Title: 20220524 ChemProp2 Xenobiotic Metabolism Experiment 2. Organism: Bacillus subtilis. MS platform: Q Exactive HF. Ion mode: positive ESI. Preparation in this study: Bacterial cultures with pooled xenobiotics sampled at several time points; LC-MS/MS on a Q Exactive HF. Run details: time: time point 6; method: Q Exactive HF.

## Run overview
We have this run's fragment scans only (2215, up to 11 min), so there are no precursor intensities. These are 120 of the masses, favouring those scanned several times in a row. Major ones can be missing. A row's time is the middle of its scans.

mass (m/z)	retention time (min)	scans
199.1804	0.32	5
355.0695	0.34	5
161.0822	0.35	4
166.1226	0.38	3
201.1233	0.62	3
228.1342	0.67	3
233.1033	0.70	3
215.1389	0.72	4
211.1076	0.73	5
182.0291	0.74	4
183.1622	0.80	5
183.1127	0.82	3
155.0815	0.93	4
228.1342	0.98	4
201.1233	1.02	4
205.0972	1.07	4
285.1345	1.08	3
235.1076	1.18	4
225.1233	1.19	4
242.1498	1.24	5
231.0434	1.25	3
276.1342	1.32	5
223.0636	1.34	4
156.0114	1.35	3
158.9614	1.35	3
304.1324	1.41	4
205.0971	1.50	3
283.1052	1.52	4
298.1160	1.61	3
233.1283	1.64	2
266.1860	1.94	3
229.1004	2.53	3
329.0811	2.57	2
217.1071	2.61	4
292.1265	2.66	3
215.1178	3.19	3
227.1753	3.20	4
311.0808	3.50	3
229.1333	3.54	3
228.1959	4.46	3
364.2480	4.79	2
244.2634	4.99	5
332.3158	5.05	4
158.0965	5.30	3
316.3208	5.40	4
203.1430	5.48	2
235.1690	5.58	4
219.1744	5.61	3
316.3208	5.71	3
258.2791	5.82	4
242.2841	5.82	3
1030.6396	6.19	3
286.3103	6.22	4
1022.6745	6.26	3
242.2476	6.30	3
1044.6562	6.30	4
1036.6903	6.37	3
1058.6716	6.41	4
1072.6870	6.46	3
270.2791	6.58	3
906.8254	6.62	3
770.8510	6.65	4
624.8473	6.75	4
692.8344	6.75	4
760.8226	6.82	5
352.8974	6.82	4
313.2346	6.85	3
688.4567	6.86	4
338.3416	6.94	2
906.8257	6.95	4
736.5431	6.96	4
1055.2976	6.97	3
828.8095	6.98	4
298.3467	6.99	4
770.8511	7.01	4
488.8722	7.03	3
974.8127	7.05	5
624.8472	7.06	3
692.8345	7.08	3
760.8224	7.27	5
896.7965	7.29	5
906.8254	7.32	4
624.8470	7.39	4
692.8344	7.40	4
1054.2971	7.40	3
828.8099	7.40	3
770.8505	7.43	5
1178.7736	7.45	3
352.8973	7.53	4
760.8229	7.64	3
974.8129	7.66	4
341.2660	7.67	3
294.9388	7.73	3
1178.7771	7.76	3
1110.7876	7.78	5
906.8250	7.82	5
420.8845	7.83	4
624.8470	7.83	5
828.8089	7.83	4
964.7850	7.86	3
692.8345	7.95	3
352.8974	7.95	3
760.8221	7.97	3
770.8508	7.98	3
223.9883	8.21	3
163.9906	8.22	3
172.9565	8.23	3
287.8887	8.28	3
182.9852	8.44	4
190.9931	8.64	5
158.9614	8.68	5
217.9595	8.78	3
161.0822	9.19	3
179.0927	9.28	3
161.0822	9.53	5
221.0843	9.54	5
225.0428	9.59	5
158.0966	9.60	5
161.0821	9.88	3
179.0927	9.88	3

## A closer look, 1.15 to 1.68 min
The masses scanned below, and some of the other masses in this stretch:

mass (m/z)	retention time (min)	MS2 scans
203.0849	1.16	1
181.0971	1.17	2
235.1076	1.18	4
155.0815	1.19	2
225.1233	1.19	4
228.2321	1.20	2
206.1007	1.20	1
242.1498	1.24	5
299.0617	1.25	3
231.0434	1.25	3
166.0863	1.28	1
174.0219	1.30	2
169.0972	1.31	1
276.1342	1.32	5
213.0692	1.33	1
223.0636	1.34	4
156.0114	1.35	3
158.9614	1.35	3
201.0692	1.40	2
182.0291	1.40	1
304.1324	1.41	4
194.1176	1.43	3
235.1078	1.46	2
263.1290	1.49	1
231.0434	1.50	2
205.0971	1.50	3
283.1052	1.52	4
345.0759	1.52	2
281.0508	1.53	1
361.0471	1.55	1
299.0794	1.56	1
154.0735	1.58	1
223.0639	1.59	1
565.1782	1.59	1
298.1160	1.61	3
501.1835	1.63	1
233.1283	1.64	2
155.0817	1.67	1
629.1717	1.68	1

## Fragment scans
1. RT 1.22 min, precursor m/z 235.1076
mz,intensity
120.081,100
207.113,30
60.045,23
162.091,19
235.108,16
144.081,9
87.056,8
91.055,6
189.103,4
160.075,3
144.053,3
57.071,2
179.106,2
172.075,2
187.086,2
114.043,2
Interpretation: Peaks explained: 207.113 C11H15N2O2+, 120.081 C8H10N+, 60.045 C2H6NO+. Tentatively CYCLO(-PHE-SER), O=C1NC(Cc2ccccc2)C(=O)NC1CO or a related isomer (C12H14N2O3, [M+H]+). Confidence 0.62.

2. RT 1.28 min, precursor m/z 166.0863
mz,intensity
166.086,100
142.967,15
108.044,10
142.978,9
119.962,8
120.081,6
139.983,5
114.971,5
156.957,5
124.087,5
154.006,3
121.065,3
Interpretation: The ion is C9H12NO2+.

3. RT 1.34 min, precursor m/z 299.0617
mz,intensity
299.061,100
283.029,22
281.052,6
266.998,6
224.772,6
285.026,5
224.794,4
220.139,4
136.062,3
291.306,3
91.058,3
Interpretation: Reads as metal adduct ion. Confidence 0.52.

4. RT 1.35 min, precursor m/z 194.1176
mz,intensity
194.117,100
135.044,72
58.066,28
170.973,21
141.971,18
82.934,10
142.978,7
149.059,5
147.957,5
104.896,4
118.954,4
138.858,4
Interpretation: C11H16NO2+; most likely C11H15NO2 as [M+H]+. No structure assigned. This scan alone may not settle the call. Confidence 0.90.
Chance of each structure for C11H15NO2 [M+H]+:
3,4-Methylenedioxy-N-methylamphetamine (MDMA), CNC(C)Cc1ccc2c(c1)OCO2 (0.14)
something else (0.86)

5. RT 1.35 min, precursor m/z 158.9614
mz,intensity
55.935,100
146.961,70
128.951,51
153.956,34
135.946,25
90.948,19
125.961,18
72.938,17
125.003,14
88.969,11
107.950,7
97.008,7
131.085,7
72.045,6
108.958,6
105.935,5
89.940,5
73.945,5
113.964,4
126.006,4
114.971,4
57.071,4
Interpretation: Reads as salt cluster ion. Confidence 0.80.

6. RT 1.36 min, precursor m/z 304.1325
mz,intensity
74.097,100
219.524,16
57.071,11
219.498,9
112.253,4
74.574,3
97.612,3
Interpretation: C12H22N3O4S+; most likely C12H21N3O4S as [M+H]+. No structure assigned. This scan alone may not settle the call. Confidence 0.71.
Chance of each structure for C12H18N2O4S [M+NH4]+:
4-Hydroxytolbutamide, CCCCNC(=O)NS(=O)(=O)c1ccc(CO)cc1 (0.19)
something else (0.81)

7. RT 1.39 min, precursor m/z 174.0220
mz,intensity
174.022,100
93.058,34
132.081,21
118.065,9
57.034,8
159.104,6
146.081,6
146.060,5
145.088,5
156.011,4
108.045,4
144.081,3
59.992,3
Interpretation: Peaks explained: 156.011 C6H6NO2S+, 108.045 C6H6NO+, 57.034 C3H5O+. [M+H]+ of C6H7NO3S, probably Sulfanilic acid, Nc1ccc(S(=O)(=O)O)cc1.

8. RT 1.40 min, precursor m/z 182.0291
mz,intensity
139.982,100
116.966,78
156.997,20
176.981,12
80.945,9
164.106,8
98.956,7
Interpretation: Reads as inorganic or metal-containing ion. Confidence 0.80.

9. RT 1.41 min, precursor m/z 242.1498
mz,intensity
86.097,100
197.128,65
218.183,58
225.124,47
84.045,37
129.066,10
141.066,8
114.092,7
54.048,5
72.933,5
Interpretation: Tentatively CC(C)CC1NC(=O)C(CCC(N)=O)NC1=O or a related isomer (C11H19N3O3, [M+H]+). Confidence 0.61.

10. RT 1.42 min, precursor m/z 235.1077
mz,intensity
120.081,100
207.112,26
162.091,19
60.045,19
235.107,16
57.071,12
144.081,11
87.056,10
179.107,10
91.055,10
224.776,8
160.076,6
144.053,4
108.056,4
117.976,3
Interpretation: Peaks explained: 207.112 C11H15N2O2+, 162.091 C10H12NO+, 144.081 C10H10N+, 120.081 C8H10N+, 60.045 C2H6NO+, 57.071 C4H9+. Tentatively CYCLO(-PHE-SER), O=C1NC(Cc2ccccc2)C(=O)NC1CO or a related isomer (C12H14N2O3, [M+H]+). Confidence 0.60.

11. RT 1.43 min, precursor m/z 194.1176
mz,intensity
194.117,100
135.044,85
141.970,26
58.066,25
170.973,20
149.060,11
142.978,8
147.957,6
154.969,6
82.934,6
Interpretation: C11H16NO2+; most likely C11H15NO2 as [M+H]+. No structure assigned. This scan alone may not settle the call. Confidence 0.87.

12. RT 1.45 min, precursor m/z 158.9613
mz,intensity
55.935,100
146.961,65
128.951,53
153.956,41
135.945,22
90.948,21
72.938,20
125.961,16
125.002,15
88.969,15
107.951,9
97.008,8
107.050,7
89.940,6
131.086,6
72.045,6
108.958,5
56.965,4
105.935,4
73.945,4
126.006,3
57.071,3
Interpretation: Reads as salt cluster ion. Confidence 0.80.

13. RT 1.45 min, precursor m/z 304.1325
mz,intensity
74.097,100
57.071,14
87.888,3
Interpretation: Fragments: 74.097 C4H12N+, 57.071 C4H9+. Best ion formula, uncertain: C12H22N3O4S+. Confidence 0.77.
Chance of each structure for C12H18N2O4S [M+NH4]+:
4-Hydroxytolbutamide, CCCCNC(=O)NS(=O)(=O)c1ccc(CO)cc1 (0.26)
something else (0.74)

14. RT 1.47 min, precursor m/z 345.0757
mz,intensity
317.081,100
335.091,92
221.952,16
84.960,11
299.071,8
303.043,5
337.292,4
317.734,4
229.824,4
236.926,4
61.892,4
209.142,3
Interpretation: Peaks explained: 317.081 C20H13O4+, 299.071 C20H11O3+. Best ion formula, uncertain: C21H13O5+. Some main peaks are unassigned, so the spectrum may be mixed.

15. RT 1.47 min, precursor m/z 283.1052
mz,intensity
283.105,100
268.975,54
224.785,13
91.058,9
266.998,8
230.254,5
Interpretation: The ion is C14H16N2NaO3+. Another ion of the same compound would help confirm this.

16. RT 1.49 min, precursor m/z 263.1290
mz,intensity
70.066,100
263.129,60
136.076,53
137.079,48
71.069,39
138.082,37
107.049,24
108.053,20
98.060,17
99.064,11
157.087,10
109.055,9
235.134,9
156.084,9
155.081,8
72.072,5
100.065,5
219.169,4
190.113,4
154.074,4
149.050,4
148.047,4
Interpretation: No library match. Formula: undetermined. Fragments with one fitting formula: 107.049 C7H7O+, 98.060 C5H8NO+.

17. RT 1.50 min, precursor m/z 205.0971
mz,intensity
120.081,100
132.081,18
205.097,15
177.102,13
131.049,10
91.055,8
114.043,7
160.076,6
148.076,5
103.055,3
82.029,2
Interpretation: Peaks explained: 177.102 C10H13N2O+, 132.081 C9H10N+, 131.049 C9H7O+, 120.081 C8H10N+. Tentatively O=C1CNC(=O)C(Cc2ccccc2)N1 or a related isomer (C11H12N2O2, [M+H]+). Confidence 0.58.

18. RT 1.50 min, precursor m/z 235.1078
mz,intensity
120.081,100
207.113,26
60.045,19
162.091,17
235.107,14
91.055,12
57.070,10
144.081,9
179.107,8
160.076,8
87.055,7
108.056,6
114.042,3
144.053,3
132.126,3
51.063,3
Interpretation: Fragment formulas: 207.113 C11H15N2O2+, 162.091 C10H12NO+, 120.081 C8H10N+, 91.055 C7H7+, 60.045 C2H6NO+, 57.070 C4H9+. Tentatively CYCLO(-PHE-SER), O=C1NC(Cc2ccccc2)C(=O)NC1CO or a related isomer (C12H14N2O3, [M+H]+). Confidence 0.61. Likely class: Carboxylic acids and derivatives.

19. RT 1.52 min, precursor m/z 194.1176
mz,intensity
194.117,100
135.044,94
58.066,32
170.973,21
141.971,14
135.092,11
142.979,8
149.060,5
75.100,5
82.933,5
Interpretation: C11H16NO2+; most likely C11H15NO2 as [M+H]+. No structure assigned. This scan alone may not settle the call. Confidence 0.87.

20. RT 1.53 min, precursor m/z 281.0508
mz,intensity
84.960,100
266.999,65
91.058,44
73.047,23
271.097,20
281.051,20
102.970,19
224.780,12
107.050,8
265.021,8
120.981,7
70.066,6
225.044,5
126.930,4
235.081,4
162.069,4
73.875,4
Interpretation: Reads as siloxane background ion. Confidence 0.95.

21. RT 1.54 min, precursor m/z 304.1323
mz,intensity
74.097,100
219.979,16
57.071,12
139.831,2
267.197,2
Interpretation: Assigned product ions: 74.097 C4H12N+, 57.071 C4H9+. Best ion formula, uncertain: C12H22N3O4S+. Confidence 0.52.
Chance of each structure for C12H18N2O4S [M+NH4]+:
4-Hydroxytolbutamide, CCCCNC(=O)NS(=O)(=O)c1ccc(CO)cc1 (0.26)
something else (0.74)

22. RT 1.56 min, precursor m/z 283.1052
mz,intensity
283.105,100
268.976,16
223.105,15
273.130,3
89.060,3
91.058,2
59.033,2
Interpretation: The ion is C14H16N2NaO3+. Another ion of the same compound would help confirm this.

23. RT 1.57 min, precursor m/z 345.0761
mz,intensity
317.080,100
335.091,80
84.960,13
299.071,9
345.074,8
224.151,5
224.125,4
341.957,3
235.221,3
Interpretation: Best ion formula, uncertain: C21H13O5+.

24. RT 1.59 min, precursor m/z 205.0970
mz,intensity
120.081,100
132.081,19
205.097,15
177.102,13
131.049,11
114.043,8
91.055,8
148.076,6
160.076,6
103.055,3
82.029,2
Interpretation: Tentatively O=C1CNC(=O)C(Cc2ccccc2)N1 or a related isomer (C11H12N2O2, [M+H]+). Confidence 0.58.

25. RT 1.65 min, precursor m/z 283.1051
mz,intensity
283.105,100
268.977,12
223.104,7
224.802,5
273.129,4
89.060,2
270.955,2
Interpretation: The ion is C14H16N2NaO3+. Another ion of the same compound would help confirm this.

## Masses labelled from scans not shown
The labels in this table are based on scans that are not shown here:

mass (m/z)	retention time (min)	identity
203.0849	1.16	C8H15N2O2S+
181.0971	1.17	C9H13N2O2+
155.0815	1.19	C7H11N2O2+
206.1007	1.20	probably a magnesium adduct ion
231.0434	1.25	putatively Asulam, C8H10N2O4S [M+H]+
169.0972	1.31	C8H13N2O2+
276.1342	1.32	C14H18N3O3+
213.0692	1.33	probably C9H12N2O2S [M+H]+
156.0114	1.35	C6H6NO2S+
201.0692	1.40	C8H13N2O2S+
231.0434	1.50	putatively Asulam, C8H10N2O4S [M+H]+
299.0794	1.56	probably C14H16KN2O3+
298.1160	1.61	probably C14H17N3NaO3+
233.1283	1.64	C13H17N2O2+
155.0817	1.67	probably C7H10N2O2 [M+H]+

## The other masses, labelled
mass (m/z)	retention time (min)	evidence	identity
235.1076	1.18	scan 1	tentatively CYCLO(-PHE-SER) or an isomer, C12H14N2O3 [M+H]+
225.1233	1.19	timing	probably [M+H-NH3]+ of the molecule that gives 242.1498 (tentatively CC(C)CC1NC(=O)C(CCC(N)=O)NC1=O or an isomer)
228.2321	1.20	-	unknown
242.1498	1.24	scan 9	tentatively CC(C)CC1NC(=O)C(CCC(N)=O)NC1=O or an isomer, C11H19N3O3 [M+H]+
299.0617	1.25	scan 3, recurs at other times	probably a metal adduct ion (perhaps background, or a peak's tail)
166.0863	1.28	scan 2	probably C9H12NO2+
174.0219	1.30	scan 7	likely Sulfanilic acid, C6H7NO3S [M+H]+, usually a lab contaminant
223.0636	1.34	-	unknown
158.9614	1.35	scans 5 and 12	probably a salt cluster ion
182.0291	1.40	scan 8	probably an inorganic or metal-containing ion
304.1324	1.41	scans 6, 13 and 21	probably C12H21N3O4S [M+H]+
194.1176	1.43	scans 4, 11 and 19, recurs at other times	probably C11H15NO2 [M+H]+ (perhaps background, or a peak's tail)
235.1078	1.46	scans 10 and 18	tentatively CYCLO(-PHE-SER) or an isomer, C12H14N2O3 [M+H]+
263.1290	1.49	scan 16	unknown
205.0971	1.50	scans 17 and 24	tentatively O=C1CNC(=O)C(Cc2ccccc2)N1 or an isomer, C11H12N2O2 [M+H]+
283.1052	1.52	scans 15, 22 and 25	probably C14H16N2NaO3+
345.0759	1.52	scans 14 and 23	tentatively C21H13O5+ (the spectrum may be mixed)
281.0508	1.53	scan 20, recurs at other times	probably a siloxane background ion (perhaps background, or a peak's tail)
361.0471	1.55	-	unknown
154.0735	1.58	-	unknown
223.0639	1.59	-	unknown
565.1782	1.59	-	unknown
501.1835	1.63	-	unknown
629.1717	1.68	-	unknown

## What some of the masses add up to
- At 1.24 min, 2 masses probably come from one molecule, tentatively CC(C)CC1NC(=O)C(CCC(N)=O)NC1=O or an isomer (C11H19N3O3): 242.1498 [M+H]+ and 225.1233 [M+H-NH3]+.